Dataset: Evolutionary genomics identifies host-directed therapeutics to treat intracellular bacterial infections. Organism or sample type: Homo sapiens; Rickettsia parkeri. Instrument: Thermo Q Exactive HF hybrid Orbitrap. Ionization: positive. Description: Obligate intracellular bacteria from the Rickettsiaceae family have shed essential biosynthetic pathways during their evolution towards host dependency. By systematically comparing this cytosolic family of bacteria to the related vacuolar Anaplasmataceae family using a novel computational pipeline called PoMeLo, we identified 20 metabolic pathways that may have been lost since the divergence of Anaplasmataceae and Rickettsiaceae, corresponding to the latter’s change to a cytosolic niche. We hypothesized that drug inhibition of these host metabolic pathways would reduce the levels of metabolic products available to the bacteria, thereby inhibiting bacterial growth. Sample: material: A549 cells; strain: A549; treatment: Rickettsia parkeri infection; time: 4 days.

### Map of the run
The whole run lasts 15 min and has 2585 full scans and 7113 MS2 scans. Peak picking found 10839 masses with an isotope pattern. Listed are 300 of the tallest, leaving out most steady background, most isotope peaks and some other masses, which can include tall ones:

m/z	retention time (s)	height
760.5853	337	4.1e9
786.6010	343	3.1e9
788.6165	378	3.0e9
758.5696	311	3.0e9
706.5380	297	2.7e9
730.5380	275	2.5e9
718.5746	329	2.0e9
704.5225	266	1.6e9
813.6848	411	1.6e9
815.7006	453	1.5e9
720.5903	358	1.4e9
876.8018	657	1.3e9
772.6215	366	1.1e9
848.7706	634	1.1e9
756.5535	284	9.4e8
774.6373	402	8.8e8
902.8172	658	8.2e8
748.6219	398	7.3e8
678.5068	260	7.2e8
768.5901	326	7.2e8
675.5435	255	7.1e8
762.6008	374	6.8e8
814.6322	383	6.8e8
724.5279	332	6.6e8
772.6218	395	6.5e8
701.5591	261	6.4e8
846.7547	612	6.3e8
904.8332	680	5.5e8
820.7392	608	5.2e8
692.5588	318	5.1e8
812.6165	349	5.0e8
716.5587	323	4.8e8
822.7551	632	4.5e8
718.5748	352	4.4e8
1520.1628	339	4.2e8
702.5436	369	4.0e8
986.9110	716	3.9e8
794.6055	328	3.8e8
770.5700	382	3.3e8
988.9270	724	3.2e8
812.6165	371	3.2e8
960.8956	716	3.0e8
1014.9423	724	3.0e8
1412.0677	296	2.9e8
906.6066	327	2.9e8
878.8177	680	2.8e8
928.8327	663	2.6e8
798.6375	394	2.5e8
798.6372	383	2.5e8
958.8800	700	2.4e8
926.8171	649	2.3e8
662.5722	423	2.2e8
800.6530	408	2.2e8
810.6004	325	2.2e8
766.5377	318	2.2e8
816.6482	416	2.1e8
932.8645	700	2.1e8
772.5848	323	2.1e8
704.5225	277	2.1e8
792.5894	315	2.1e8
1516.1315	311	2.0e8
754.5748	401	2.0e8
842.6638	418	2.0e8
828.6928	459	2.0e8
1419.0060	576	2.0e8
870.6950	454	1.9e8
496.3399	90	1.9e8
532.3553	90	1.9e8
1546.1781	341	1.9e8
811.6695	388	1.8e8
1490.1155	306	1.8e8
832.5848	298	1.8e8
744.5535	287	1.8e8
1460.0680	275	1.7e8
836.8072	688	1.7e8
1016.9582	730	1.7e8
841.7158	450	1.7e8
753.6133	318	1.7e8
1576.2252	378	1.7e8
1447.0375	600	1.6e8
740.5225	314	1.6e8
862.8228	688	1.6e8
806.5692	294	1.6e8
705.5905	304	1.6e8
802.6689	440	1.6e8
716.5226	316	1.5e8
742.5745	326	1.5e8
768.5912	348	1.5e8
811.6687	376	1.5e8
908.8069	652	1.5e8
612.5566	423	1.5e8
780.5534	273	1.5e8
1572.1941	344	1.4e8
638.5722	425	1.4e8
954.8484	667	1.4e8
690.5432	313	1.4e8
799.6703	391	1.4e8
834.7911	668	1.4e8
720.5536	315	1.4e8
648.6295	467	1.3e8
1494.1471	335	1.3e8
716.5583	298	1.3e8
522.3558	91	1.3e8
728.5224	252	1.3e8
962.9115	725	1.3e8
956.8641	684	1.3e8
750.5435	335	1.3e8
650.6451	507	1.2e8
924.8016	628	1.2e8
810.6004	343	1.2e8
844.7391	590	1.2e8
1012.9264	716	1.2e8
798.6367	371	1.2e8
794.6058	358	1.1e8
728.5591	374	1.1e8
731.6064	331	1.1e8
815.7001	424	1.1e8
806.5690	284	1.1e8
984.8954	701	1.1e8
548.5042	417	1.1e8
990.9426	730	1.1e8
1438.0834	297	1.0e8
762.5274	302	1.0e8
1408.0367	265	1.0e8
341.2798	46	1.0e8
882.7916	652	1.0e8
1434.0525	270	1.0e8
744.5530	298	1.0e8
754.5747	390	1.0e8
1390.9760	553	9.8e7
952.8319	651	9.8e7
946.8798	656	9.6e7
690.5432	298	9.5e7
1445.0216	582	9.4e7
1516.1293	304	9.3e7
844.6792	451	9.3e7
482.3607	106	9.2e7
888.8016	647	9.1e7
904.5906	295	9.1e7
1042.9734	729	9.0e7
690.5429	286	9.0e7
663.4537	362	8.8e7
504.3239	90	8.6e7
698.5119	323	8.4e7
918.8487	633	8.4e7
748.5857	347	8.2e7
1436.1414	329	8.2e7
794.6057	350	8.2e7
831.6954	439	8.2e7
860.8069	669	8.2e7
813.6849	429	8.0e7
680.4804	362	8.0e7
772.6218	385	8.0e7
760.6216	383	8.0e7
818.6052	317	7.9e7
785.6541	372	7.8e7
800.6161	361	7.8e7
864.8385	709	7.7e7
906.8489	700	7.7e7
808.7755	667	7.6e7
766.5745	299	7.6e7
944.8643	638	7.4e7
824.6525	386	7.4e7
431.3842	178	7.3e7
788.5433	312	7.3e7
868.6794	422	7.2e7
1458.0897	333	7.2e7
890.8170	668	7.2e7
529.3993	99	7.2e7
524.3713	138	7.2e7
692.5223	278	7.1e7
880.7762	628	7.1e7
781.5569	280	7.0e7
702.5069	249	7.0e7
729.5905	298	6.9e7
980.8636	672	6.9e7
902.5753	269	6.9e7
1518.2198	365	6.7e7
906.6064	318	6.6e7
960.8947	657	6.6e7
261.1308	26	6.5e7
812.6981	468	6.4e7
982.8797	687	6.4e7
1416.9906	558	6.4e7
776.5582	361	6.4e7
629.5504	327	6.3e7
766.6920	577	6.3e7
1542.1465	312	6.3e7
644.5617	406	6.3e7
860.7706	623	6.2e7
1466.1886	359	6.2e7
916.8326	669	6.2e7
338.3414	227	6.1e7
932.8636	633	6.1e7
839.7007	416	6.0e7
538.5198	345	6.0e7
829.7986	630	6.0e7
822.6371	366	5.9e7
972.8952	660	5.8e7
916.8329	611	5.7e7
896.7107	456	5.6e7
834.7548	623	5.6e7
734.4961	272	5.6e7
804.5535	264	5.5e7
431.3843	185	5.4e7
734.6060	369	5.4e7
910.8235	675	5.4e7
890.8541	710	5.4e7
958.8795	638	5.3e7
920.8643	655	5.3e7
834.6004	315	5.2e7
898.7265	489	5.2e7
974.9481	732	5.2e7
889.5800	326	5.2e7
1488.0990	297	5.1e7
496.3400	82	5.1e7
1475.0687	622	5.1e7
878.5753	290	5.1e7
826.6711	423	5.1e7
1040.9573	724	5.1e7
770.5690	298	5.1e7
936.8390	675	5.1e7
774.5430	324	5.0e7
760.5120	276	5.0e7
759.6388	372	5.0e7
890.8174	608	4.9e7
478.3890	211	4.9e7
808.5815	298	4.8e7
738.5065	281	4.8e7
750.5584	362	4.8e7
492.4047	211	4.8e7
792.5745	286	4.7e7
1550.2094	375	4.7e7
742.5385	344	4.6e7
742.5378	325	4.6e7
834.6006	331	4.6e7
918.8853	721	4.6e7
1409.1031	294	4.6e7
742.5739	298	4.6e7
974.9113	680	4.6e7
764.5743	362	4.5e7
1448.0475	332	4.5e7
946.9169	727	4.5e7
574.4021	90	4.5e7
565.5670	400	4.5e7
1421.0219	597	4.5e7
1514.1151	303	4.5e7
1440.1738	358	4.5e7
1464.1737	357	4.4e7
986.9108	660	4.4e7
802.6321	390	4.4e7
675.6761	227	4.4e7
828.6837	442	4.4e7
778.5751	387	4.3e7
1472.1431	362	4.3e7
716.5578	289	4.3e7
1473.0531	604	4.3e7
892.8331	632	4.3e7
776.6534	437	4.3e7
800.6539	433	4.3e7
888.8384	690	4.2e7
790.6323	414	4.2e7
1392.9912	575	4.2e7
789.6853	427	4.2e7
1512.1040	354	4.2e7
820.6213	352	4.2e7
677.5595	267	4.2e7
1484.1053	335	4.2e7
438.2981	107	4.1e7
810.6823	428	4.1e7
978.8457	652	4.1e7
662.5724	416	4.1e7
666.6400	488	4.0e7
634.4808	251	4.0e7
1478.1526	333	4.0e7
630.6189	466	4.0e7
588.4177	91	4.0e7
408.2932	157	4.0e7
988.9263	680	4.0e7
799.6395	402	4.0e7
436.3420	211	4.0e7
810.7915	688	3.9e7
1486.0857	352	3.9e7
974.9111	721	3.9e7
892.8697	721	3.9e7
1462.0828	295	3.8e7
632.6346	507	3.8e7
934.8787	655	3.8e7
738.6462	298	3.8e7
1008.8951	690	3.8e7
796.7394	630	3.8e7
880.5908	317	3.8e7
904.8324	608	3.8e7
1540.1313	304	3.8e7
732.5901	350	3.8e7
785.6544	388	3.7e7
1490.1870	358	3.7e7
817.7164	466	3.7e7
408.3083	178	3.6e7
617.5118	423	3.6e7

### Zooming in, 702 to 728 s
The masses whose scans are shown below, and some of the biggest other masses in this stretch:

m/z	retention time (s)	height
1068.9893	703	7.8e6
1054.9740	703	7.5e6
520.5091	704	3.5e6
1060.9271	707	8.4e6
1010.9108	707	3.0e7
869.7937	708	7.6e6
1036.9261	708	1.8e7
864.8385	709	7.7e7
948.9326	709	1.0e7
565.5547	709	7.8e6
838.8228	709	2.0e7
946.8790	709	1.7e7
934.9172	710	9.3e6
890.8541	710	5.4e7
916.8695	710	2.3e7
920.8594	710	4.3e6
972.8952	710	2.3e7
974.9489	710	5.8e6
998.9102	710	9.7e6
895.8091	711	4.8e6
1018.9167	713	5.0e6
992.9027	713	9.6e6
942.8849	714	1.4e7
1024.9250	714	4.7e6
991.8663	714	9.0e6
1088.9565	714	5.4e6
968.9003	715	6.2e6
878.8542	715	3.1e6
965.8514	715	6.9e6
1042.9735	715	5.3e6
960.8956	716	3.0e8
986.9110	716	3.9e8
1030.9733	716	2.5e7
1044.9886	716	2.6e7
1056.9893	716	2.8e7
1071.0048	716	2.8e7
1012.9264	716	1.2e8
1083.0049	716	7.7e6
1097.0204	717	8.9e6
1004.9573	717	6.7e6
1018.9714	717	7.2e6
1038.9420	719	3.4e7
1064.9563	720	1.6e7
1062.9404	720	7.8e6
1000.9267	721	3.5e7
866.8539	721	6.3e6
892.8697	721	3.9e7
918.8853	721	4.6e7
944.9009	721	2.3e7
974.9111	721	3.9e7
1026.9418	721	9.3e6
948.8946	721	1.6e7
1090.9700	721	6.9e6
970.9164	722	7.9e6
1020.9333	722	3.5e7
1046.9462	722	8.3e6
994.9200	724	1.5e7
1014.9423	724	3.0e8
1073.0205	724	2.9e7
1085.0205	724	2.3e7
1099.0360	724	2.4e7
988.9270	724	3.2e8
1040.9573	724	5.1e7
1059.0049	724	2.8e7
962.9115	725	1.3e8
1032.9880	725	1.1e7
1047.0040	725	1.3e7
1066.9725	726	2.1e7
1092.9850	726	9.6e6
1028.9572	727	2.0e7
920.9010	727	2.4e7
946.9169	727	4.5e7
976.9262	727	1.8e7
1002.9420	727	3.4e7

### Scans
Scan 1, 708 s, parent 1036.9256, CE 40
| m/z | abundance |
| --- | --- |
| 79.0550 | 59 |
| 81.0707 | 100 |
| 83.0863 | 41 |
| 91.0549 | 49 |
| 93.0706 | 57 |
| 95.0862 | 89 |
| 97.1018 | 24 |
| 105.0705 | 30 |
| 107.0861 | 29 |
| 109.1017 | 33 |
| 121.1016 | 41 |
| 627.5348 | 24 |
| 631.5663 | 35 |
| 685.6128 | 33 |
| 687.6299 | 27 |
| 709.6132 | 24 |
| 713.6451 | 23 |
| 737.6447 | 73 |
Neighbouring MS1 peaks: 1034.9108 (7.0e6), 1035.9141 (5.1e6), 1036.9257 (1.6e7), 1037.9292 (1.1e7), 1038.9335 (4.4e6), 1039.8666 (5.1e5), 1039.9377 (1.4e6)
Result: Composition C67H122NO6+; not identified further. Likely class: Glycerolipids.
Peak assignments: 121.1016: C9H13+ | 109.1017: C8H13+ | 107.0861: C8H11+ | 105.0705: C8H9+ | 97.1018: C7H13+ | 95.0862: C7H11+ | 93.0706: C7H9+ | 91.0549: C7H7+ | 83.0863: C6H11+ | 81.0707: C6H9+ | 79.0550: C6H7+

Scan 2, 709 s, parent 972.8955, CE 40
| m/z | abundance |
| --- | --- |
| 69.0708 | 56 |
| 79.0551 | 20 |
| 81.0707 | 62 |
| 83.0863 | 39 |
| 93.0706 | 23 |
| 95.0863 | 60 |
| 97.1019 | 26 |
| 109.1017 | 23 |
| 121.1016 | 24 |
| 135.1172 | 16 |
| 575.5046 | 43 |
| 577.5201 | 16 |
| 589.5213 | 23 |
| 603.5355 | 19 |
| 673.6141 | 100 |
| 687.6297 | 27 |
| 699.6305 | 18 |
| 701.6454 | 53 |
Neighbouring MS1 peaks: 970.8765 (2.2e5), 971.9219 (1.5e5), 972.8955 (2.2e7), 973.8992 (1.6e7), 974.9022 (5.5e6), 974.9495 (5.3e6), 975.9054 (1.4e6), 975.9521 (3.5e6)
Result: Lipid: TG 59:3 (C62H114O6, [M+NH4]+). Only the total of carbons and double bonds is known.
Peak assignments: 699.6305: C46H83O4+ | 589.5213: C38H69O4+ | 135.1172: C10H15+ | 121.1016: C9H13+ | 109.1017: C8H13+ | 97.1019: C7H13+ | 95.0863: C7H11+ | 93.0706: C7H9+ | 83.0863: C6H11+ | 81.0707: C6H9+ | 79.0551: C6H7+ | 69.0708: C5H9+

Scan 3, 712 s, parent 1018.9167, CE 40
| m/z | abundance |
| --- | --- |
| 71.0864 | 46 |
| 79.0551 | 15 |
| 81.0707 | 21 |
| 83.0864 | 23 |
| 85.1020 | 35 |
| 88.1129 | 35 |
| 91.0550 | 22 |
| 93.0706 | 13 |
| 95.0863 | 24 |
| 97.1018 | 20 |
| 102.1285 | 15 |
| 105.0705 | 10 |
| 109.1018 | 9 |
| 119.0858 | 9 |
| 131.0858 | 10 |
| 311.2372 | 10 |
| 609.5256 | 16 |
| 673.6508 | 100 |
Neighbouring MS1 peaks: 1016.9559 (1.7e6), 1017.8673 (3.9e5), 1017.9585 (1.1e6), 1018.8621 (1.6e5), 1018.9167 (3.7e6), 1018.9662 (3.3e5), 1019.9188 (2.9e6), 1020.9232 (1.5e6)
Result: Best ion formula, uncertain: C67H120NO5+.
Peak assignments: 131.0858: C10H11+ | 119.0858: C9H11+ | 109.1018: C8H13+ | 105.0705: C8H9+ | 97.1018: C7H13+ | 95.0863: C7H11+ | 93.0706: C7H9+ | 91.0550: C7H7+ | 85.1020: C6H13+ | 83.0864: C6H11+ | 81.0707: C6H9+ | 79.0551: C6H7+ | 71.0864: C5H11+

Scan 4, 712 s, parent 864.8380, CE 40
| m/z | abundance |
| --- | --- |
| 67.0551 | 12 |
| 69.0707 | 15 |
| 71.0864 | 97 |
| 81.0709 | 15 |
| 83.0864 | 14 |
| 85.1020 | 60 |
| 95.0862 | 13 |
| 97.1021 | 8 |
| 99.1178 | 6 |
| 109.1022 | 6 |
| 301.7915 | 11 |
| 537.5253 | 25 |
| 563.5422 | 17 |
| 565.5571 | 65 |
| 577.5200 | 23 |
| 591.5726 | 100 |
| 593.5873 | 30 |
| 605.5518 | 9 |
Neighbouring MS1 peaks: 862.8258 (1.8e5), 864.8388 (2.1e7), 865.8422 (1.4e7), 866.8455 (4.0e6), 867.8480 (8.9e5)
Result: Best ion formula, uncertain: C55H110NO5+.
Peak assignments: 565.5571: C37H73O3+ | 563.5422: C37H71O3+ | 109.1022: C8H13+ | 99.1178: C7H15+ | 97.1021: C7H13+ | 95.0862: C7H11+ | 85.1020: C6H13+ | 83.0864: C6H11+ | 81.0709: C6H9+ | 71.0864: C5H11+ | 69.0707: C5H9+ | 67.0551: C5H7+

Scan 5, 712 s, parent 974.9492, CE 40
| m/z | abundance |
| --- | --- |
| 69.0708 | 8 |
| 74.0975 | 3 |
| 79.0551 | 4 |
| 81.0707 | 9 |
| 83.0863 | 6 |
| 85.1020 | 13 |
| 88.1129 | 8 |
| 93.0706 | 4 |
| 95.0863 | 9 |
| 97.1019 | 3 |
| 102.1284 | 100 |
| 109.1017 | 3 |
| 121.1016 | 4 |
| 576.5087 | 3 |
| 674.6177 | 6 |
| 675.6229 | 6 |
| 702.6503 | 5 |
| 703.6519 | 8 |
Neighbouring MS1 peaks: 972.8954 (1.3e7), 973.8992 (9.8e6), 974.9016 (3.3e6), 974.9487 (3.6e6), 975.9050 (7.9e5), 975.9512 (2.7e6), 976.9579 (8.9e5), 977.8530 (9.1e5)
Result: By mass alone: 102.1284 C6H16N+, 95.0863 C7H11+, 88.1129 C5H14N+, 85.1020 C6H13+, 83.0863 C6H11+, 81.0707 C6H9+, 69.0708 C5H9+. Formula: undetermined. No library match.

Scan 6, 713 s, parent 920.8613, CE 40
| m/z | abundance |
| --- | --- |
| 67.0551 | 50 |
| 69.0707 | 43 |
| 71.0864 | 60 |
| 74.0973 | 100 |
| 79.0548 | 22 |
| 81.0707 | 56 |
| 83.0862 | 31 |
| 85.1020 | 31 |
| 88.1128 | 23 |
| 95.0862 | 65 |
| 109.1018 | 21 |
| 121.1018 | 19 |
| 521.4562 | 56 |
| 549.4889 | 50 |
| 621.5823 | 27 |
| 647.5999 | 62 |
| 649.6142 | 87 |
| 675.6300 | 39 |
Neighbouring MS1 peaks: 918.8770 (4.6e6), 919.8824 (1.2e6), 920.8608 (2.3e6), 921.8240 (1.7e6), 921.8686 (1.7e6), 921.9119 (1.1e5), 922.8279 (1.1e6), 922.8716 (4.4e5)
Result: Composition C58H114NO6+; not identified further. Likely class: Glycerolipids. This scan alone may not settle the call.
Peak assignments: 647.5999: C42H79O4+ | 121.1018: C9H13+ | 109.1018: C8H13+ | 95.0862: C7H11+ | 85.1020: C6H13+ | 83.0862: C6H11+ | 81.0707: C6H9+ | 79.0548: C6H7+ | 71.0864: C5H11+ | 69.0707: C5H9+ | 67.0551: C5H7+

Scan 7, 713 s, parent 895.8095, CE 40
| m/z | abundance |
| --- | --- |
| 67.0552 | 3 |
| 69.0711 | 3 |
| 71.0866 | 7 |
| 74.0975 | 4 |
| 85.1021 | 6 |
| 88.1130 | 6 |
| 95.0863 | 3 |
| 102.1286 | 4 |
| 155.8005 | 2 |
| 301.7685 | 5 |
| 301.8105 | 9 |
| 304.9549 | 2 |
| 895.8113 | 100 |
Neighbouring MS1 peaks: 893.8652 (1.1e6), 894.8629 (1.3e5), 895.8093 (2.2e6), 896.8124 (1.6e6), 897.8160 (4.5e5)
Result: Composition C57H108NaO5+; not identified further. Another ion of the same compound would help confirm this.

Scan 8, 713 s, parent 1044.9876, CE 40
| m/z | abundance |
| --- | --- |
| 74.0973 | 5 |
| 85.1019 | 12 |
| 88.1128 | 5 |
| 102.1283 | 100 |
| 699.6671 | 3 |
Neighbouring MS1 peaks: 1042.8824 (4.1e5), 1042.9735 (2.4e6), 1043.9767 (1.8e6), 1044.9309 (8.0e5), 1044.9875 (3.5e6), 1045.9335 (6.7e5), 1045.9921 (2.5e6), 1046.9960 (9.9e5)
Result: Best ion formula, uncertain: C67H130NO6+.
Peak assignments: 85.1019: C6H13+

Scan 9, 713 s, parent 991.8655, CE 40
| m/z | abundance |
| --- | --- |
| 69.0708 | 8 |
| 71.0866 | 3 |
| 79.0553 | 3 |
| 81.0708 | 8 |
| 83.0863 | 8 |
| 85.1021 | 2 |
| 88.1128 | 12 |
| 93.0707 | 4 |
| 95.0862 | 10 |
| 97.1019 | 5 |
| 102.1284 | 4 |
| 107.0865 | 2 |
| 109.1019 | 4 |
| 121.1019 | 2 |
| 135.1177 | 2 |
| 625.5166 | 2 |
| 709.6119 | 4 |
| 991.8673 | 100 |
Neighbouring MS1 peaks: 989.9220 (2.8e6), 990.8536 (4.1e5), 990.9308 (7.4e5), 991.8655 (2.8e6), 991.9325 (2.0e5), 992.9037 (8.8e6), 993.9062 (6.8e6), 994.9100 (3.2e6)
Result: Best ion formula, uncertain: C63H116NaO6+.
Peak assignments: 991.8673: C63H116NaO6+ precursor | 135.1177: C10H15+ | 121.1019: C9H13+ | 109.1019: C8H13+ | 107.0865: C8H11+ | 97.1019: C7H13+ | 95.0862: C7H11+ | 93.0707: C7H9+ | 85.1021: C6H13+ | 83.0863: C6H11+ | 81.0708: C6H9+ | 79.0553: C6H7+ | 71.0866: C5H11+ | 69.0708: C5H9+

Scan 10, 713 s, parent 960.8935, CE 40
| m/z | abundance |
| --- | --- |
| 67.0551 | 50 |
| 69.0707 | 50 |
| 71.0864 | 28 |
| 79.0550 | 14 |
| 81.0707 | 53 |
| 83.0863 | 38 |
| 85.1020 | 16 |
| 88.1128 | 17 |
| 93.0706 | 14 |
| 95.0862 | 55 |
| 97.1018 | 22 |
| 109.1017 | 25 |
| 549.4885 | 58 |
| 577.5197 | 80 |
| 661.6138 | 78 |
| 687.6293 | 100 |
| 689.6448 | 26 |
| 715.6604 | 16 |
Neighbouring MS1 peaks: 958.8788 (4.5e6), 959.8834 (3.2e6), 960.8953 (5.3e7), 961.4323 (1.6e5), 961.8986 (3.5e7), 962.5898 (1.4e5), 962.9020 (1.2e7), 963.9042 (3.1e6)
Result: Composition C61H118NO6+; not identified further. Likely class: Glycerolipids.
Peak assignments: 109.1017: C8H13+ | 97.1018: C7H13+ | 95.0862: C7H11+ | 93.0706: C7H9+ | 85.1020: C6H13+ | 83.0863: C6H11+ | 81.0707: C6H9+ | 79.0550: C6H7+ | 71.0864: C5H11+ | 69.0707: C5H9+ | 67.0551: C5H7+

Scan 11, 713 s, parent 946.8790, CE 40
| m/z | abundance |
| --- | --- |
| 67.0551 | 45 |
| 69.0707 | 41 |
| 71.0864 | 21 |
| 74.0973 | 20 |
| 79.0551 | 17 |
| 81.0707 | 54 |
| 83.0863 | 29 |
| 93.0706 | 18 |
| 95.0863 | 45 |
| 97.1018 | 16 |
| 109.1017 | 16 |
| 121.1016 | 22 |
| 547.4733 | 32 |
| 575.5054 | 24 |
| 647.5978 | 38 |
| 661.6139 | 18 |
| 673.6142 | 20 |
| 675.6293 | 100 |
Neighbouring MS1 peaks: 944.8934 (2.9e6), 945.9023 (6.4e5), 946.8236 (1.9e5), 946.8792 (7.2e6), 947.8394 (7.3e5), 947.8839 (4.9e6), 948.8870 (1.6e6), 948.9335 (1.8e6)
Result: Composition C60H116NO6+; not identified further. Likely class: Glycerolipids.
Peak assignments: 575.5054: C37H67O4+ | 121.1016: C9H13+ | 109.1017: C8H13+ | 97.1018: C7H13+ | 95.0863: C7H11+ | 93.0706: C7H9+ | 83.0863: C6H11+ | 81.0707: C6H9+ | 79.0551: C6H7+ | 71.0864: C5H11+ | 69.0707: C5H9+ | 67.0551: C5H7+

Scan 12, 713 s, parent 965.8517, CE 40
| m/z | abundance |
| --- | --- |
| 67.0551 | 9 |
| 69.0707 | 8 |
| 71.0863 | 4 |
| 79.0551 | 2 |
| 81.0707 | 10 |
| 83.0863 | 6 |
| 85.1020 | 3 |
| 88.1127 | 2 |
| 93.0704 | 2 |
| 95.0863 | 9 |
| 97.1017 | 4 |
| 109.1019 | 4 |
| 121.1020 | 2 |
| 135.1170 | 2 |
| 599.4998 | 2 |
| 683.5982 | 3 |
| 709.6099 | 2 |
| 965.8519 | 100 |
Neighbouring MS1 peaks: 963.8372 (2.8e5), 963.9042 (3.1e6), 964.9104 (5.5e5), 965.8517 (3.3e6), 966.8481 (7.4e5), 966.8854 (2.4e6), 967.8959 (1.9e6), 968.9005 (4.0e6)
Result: Best ion formula, uncertain: C61H114NaO6+.
Peak assignments: 965.8519: C61H114NaO6+ precursor | 683.5982: C43H80NaO4+ | 135.1170: C10H15+ | 121.1020: C9H13+ | 109.1019: C8H13+ | 97.1017: C7H13+ | 95.0863: C7H11+ | 93.0704: C7H9+ | 85.1020: C6H13+ | 83.0863: C6H11+ | 81.0707: C6H9+ | 79.0551: C6H7+ | 71.0863: C5H11+ | 69.0707: C5H9+ | 67.0551: C5H7+

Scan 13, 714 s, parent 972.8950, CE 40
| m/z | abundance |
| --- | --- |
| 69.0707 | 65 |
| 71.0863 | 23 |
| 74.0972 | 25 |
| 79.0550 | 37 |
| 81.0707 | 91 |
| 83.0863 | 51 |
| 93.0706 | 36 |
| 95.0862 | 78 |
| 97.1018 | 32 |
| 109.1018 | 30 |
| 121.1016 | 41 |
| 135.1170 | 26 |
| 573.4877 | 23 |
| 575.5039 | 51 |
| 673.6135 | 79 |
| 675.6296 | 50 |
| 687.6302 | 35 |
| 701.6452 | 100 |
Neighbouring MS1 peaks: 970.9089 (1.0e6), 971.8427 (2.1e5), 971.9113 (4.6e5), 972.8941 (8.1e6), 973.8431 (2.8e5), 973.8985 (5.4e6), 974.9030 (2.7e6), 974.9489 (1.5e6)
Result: Composition C62H118NO6+; not identified further. Likely class: Glycerolipids.
Peak assignments: 135.1170: C10H15+ | 121.1016: C9H13+ | 109.1018: C8H13+ | 97.1018: C7H13+ | 95.0862: C7H11+ | 93.0706: C7H9+ | 83.0863: C6H11+ | 81.0707: C6H9+ | 79.0550: C6H7+ | 71.0863: C5H11+ | 69.0707: C5H9+

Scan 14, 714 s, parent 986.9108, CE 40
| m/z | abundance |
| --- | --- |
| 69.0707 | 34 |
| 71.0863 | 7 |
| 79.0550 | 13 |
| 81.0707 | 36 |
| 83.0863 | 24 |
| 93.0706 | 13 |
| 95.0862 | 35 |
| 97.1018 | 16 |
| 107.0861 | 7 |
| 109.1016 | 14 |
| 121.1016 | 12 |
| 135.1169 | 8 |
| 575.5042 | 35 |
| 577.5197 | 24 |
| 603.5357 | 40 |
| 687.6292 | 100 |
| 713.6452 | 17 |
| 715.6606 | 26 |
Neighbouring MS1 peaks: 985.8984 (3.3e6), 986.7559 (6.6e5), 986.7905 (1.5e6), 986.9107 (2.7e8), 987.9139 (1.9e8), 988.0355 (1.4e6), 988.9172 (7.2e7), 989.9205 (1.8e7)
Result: triacylglycerol; TG 60:3; C63H116O6; [M+NH4]+. Sum composition; the individual chains are not resolved.
Peak assignments: 135.1169: C10H15+ | 121.1016: C9H13+ | 109.1016: C8H13+ | 107.0861: C8H11+ | 97.1018: C7H13+ | 95.0862: C7H11+ | 93.0706: C7H9+ | 83.0863: C6H11+ | 81.0707: C6H9+ | 79.0550: C6H7+ | 71.0863: C5H11+ | 69.0707: C5H9+

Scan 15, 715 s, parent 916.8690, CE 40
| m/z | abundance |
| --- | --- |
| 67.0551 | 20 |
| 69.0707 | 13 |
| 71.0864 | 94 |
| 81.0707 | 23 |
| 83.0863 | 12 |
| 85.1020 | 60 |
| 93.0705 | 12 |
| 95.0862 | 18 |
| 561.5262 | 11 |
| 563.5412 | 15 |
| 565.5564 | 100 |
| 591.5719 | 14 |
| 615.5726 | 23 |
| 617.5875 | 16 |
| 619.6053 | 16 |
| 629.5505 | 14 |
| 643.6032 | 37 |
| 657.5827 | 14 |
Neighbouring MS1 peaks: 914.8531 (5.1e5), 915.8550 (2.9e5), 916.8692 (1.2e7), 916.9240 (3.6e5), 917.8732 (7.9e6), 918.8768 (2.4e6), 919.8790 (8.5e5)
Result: Composition C59H114NO5+; not identified further. Likely class: Glycerolipids.
Peak assignments: 619.6053: C41H79O3+ | 561.5262: C37H69O3+ | 95.0862: C7H11+ | 93.0705: C7H9+ | 85.1020: C6H13+ | 83.0863: C6H11+ | 81.0707: C6H9+ | 71.0864: C5H11+ | 69.0707: C5H9+ | 67.0551: C5H7+

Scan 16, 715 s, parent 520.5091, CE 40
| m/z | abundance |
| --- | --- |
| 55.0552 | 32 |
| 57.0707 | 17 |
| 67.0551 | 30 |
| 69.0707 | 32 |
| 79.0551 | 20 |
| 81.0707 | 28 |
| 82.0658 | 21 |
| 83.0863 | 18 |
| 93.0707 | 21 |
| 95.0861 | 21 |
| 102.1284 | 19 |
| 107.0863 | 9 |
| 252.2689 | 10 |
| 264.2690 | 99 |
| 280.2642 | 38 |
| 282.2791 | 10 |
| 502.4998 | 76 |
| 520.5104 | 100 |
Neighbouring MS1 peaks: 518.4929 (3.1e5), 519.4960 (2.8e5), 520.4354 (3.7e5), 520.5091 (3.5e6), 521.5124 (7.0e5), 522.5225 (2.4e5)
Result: Composition C34H66NO2+; not identified further.
Peak assignments: 520.5104: C34H66NO2+ precursor | 502.4998: C34H64NO+ (loss of H2O) | 107.0863: C8H11+ | 102.1284: C6H16N+ | 95.0861: C7H11+ | 93.0707: C7H9+ | 83.0863: C6H11+ | 82.0658: C5H8N+ | 81.0707: C6H9+ | 79.0551: C6H7+ | 69.0707: C5H9+ | 67.0551: C5H7+ | 57.0707: C4H9+ | 55.0552: C4H7+

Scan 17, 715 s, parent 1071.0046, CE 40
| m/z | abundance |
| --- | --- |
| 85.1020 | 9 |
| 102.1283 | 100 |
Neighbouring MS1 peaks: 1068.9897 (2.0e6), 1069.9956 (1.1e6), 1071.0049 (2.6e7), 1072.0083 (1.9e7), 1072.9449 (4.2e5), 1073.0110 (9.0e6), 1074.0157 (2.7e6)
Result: Best ion formula, uncertain: C69H132NO6+.
Peak assignments: 85.1020: C6H13+

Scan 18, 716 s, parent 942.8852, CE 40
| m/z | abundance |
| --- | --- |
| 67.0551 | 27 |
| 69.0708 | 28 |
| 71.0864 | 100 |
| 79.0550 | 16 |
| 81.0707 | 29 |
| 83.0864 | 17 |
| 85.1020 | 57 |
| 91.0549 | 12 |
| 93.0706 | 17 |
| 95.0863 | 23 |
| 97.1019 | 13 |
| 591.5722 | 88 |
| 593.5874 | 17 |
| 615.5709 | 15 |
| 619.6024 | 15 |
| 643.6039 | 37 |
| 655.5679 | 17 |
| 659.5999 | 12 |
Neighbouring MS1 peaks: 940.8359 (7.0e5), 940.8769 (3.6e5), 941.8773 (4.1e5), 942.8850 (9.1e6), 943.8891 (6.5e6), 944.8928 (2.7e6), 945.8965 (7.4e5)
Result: Likely formula C61H112O5 ([M+NH4]+, ion C61H116NO5+).
Peak assignments: 659.5999: C43H79O4+ | 97.1019: C7H13+ | 95.0863: C7H11+ | 93.0706: C7H9+ | 91.0549: C7H7+ | 85.1020: C6H13+ | 83.0864: C6H11+ | 81.0707: C6H9+ | 79.0550: C6H7+ | 71.0864: C5H11+ | 69.0708: C5H9+ | 67.0551: C5H7+

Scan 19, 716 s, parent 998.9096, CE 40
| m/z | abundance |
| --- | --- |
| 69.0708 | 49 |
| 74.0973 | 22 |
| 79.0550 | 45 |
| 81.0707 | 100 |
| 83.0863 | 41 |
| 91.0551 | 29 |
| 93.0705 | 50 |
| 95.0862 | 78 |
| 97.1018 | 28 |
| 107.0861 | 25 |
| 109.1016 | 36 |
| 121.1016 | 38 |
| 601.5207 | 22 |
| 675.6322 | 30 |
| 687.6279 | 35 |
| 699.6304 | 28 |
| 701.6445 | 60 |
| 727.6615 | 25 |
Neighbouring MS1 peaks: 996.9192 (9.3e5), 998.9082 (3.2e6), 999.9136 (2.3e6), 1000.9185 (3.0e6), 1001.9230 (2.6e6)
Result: Best ion formula, uncertain: C64H120NO6+.
Peak assignments: 675.6322: C44H83O4+ | 601.5207: C39H69O4+ | 121.1016: C9H13+ | 109.1016: C8H13+ | 107.0861: C8H11+ | 97.1018: C7H13+ | 95.0862: C7H11+ | 93.0705: C7H9+ | 91.0551: C7H7+ | 83.0863: C6H11+ | 81.0707: C6H9+ | 79.0550: C6H7+ | 69.0708: C5H9+

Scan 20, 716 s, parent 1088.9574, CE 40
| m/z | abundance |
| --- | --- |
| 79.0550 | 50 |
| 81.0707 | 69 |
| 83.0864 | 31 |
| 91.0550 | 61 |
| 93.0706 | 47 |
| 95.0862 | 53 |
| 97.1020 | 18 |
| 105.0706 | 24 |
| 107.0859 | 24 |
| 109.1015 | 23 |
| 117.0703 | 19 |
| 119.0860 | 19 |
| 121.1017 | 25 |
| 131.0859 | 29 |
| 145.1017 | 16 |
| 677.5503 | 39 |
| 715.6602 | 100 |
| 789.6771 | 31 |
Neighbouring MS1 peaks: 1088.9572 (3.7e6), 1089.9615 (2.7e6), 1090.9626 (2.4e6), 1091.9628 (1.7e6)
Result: Best ion formula, uncertain: C71H126NO6+.
Peak assignments: 145.1017: C11H13+ | 131.0859: C10H11+ | 121.1017: C9H13+ | 119.0860: C9H11+ | 117.0703: C9H9+ | 109.1015: C8H13+ | 107.0859: C8H11+ | 105.0706: C8H9+ | 97.1020: C7H13+ | 95.0862: C7H11+ | 93.0706: C7H9+ | 91.0550: C7H7+ | 83.0864: C6H11+ | 81.0707: C6H9+ | 79.0550: C6H7+

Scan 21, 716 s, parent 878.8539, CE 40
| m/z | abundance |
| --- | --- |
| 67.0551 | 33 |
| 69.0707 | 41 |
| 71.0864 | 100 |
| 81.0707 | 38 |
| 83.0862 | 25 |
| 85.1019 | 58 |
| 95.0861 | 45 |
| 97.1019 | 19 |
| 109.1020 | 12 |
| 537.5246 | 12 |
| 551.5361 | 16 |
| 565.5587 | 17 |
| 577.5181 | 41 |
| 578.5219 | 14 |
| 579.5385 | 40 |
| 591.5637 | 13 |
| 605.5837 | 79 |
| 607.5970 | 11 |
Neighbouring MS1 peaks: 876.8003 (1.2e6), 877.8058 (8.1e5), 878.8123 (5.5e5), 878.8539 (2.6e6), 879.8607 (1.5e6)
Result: By mass alone: 109.1020 C8H13+, 97.1019 C7H13+, 95.0861 C7H11+, 85.1019 C6H13+, 83.0862 C6H11+, 81.0707 C6H9+, 71.0864 C5H11+, 69.0707 C5H9+, 67.0551 C5H7+. Formula: undetermined. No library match.

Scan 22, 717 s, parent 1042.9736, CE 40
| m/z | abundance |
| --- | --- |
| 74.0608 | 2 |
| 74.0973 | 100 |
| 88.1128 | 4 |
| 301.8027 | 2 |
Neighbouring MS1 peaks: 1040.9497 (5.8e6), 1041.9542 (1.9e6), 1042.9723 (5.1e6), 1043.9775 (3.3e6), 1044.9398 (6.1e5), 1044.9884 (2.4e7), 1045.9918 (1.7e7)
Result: Best ion formula, uncertain: C67H128NO6+. Likely class: Glycerolipids.

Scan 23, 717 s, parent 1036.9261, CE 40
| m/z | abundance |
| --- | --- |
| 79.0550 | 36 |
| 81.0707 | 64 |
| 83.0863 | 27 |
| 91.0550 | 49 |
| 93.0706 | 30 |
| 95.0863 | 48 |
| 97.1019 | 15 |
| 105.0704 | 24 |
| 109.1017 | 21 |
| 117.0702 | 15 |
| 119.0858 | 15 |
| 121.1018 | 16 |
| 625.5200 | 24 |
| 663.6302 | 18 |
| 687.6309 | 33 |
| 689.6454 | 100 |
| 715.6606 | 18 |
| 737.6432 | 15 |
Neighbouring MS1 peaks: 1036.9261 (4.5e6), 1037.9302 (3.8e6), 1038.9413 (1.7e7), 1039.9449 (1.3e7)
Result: Composition C67H122NO6+; not identified further. Likely class: Glycerolipids.
Peak assignments: 687.6309: C45H83O4+ | 121.1018: C9H13+ | 119.0858: C9H11+ | 117.0702: C9H9+ | 109.1017: C8H13+ | 105.0704: C8H9+ | 97.1019: C7H13+ | 95.0863: C7H11+ | 93.0706: C7H9+ | 91.0550: C7H7+ | 83.0863: C6H11+ | 81.0707: C6H9+ | 79.0550: C6H7+

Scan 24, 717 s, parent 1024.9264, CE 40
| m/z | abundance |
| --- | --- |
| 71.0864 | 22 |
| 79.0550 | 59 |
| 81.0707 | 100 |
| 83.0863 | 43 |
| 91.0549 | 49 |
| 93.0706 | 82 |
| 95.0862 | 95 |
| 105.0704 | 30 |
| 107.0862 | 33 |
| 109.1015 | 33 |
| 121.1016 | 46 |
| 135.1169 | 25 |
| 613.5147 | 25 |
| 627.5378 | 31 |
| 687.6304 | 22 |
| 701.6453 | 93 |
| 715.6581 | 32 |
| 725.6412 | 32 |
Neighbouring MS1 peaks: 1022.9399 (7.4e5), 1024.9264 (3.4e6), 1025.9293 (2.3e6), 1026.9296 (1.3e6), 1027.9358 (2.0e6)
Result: Likely formula C66H118O6 ([M+NH4]+, ion C66H122NO6+).
Peak assignments: 627.5378: C41H71O4+ | 135.1169: C10H15+ | 121.1016: C9H13+ | 109.1015: C8H13+ | 107.0862: C8H11+ | 105.0704: C8H9+ | 95.0862: C7H11+ | 93.0706: C7H9+ | 91.0549: C7H7+ | 83.0863: C6H11+ | 81.0707: C6H9+ | 79.0550: C6H7+ | 71.0864: C5H11+

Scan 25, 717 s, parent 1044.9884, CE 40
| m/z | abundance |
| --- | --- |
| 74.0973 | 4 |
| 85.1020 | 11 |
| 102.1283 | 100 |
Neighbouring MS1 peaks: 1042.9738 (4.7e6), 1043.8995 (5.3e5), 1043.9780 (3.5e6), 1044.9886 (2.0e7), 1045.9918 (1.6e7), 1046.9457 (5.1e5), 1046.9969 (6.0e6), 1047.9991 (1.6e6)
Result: Best ion formula, uncertain: C67H130NO6+.
Peak assignments: 85.1020: C6H13+

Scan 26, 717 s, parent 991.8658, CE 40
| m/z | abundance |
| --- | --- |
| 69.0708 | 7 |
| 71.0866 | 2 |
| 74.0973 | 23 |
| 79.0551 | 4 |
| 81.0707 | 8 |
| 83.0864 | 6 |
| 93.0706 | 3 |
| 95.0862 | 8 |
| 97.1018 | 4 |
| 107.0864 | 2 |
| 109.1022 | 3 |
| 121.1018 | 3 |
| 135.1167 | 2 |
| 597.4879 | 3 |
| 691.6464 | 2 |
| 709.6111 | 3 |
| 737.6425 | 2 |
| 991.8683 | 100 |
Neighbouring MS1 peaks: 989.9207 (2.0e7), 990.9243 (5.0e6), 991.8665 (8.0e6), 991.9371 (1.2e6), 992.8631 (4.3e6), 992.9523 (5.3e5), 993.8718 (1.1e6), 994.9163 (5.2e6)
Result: Elutes with scan 14, and the two masses fit one molecule, C63H116O6, as [M+NH4]+ there and [M+Na]+ here. That would make the ion C63H116NaO6+.
Peak assignments: 991.8683: C63H116NaO6+ precursor | 597.4879: C37H66NaO4+ | 135.1167: C10H15+ | 121.1018: C9H13+ | 109.1022: C8H13+ | 107.0864: C8H11+ | 97.1018: C7H13+ | 95.0862: C7H11+ | 93.0706: C7H9+ | 83.0864: C6H11+ | 81.0707: C6H9+ | 79.0551: C6H7+ | 71.0866: C5H11+ | 69.0708: C5H9+

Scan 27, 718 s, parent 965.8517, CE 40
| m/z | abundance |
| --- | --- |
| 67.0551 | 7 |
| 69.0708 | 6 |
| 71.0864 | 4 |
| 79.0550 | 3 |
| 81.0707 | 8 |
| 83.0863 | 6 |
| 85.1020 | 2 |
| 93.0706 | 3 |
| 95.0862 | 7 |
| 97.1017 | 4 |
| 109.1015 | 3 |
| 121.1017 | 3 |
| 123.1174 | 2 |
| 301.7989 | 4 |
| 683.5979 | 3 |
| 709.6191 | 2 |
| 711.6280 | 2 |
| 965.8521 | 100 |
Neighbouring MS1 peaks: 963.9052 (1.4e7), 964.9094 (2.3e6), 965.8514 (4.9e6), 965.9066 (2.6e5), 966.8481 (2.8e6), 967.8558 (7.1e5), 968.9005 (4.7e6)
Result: Best ion formula, uncertain: C61H114NaO6+.
Peak assignments: 965.8521: C61H114NaO6+ precursor | 683.5979: C43H80NaO4+ | 123.1174: C9H15+ | 121.1017: C9H13+ | 109.1015: C8H13+ | 97.1017: C7H13+ | 95.0862: C7H11+ | 93.0706: C7H9+ | 85.1020: C6H13+ | 83.0863: C6H11+ | 81.0707: C6H9+ | 79.0550: C6H7+ | 71.0864: C5H11+ | 69.0708: C5H9+ | 67.0551: C5H7+

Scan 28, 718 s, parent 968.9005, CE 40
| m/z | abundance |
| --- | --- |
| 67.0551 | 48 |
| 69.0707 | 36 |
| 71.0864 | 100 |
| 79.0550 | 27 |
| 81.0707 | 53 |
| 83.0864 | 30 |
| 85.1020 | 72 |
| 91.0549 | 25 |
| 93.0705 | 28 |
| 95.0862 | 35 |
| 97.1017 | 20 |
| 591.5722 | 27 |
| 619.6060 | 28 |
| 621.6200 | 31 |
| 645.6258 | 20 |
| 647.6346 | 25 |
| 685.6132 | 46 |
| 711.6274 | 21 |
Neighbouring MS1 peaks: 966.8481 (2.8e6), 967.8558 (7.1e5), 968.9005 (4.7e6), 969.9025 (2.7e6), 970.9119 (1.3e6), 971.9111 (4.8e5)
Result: Best ion formula, uncertain: C61H119NNaO5+. Another ion of the same compound would help confirm this.
Peak assignments: 685.6132: C43H82NaO4+ | 647.6346: C41H84NaO3+ | 621.6200: C41H81O3+ | 591.5722: C37H76NaO3+ | 97.1017: C7H13+ | 95.0862: C7H11+ | 93.0705: C7H9+ | 91.0549: C7H7+ | 85.1020: C6H13+ | 83.0864: C6H11+ | 81.0707: C6H9+ | 79.0550: C6H7+ | 71.0864: C5H11+ | 69.0707: C5H9+ | 67.0551: C5H7+

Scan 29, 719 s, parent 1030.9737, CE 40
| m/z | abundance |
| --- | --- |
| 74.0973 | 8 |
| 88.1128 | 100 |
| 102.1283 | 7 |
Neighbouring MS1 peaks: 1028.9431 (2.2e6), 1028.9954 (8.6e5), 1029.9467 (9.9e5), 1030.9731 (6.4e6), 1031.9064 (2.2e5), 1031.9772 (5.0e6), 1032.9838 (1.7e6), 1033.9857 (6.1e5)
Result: Best ion formula, uncertain: C66H128NO6+.

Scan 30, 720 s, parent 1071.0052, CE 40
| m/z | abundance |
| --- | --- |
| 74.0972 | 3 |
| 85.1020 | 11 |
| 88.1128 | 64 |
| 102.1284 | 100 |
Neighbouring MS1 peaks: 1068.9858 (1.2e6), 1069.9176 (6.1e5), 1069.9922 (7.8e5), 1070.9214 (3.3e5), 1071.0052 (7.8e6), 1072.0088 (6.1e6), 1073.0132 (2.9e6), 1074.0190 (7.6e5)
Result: Best ion formula, uncertain: C69H132NO6+.
Peak assignments: 85.1020: C6H13+

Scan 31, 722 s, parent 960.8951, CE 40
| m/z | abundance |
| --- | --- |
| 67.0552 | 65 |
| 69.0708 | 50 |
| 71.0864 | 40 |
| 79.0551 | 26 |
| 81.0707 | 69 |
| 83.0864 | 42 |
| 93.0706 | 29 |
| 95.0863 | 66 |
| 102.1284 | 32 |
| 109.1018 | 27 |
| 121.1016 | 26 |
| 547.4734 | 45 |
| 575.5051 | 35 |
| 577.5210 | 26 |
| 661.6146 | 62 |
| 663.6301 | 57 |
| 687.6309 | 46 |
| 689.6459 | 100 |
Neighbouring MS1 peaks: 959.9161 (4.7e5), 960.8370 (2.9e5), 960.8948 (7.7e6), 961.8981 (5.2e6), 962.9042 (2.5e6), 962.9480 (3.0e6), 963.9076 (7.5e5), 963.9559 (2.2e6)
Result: Composition C61H118NO6+; not identified further. Likely class: Glycerolipids.
Peak assignments: 687.6309: C45H83O4+ | 577.5210: C37H69O4+ | 575.5051: C37H67O4+ | 121.1016: C9H13+ | 109.1018: C8H13+ | 95.0863: C7H11+ | 93.0706: C7H9+ | 83.0864: C6H11+ | 81.0707: C6H9+ | 79.0551: C6H7+ | 71.0864: C5H11+ | 69.0708: C5H9+ | 67.0552: C5H7+

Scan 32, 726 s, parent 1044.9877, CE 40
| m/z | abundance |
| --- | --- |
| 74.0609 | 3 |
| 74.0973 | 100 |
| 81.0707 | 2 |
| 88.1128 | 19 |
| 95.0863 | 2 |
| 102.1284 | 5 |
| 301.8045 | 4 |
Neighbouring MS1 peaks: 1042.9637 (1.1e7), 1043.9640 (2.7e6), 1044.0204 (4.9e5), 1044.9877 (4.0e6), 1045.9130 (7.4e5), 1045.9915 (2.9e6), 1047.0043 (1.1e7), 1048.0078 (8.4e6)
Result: Composition C67H130NO6+; not identified further. Likely class: Glycerolipids. This scan alone may not settle the call.

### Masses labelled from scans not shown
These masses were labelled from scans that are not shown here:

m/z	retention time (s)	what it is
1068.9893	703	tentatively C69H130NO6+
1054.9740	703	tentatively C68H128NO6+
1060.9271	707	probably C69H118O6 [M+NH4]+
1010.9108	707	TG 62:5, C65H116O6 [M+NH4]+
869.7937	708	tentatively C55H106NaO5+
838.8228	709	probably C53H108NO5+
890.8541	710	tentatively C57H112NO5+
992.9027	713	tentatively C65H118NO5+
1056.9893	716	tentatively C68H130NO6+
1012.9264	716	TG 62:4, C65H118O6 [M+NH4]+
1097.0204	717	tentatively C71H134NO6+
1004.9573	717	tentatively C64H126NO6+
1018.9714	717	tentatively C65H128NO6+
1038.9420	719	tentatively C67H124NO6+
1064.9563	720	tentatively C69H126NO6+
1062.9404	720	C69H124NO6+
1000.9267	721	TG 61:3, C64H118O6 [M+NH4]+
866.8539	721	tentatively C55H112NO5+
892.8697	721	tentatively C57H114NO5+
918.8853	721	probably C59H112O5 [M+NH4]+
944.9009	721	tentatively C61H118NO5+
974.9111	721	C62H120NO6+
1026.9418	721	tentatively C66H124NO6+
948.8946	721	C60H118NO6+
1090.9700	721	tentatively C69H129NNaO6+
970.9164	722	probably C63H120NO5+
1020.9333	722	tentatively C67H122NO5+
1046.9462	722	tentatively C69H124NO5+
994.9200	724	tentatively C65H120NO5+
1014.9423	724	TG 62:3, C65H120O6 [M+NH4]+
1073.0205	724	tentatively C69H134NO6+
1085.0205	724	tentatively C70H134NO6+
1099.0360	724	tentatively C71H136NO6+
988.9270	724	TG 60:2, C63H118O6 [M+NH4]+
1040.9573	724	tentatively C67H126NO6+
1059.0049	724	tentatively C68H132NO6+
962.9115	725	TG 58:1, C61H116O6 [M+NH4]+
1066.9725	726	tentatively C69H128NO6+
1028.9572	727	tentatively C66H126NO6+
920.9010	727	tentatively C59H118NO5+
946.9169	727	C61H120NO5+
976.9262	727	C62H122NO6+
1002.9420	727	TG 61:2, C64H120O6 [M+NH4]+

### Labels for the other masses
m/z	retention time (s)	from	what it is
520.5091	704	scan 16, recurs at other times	C34H66NO2+ (perhaps background, or a peak's tail)
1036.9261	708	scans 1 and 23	C67H122NO6+
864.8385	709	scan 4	tentatively C55H110NO5+
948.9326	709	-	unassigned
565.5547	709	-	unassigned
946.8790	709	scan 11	C60H116NO6+
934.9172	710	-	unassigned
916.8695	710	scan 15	C59H114NO5+
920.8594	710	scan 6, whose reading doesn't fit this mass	unassigned
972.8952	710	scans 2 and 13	TG 59:3, C62H114O6 [M+NH4]+
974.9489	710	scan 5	unassigned
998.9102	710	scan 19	tentatively C64H120NO6+
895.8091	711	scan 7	probably C57H108NaO5+
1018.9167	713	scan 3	tentatively C67H120NO5+
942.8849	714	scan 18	probably C61H112O5 [M+NH4]+
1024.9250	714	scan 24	probably C66H118O6 [M+NH4]+
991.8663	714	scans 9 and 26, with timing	probably [M+Na]+ of the molecule that gives 986.9110 (TG 60:3)
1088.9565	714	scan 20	tentatively C71H126NO6+
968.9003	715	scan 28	tentatively C61H119NNaO5+
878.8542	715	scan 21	unassigned
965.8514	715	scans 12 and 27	tentatively C61H114NaO6+
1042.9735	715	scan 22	tentatively C67H128NO6+
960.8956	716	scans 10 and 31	C61H118NO6+
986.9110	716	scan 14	TG 60:3, C63H116O6 [M+NH4]+
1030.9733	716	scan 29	tentatively C66H128NO6+
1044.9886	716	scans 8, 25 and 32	tentatively C67H130NO6+
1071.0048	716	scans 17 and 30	tentatively C69H132NO6+
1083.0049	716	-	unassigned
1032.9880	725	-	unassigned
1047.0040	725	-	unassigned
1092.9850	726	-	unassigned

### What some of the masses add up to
- At 716 s, 2 masses probably come from one molecule, TG 60:3 (C63H116O6): 986.9110 [M+NH4]+ and 991.8663 [M+Na]+.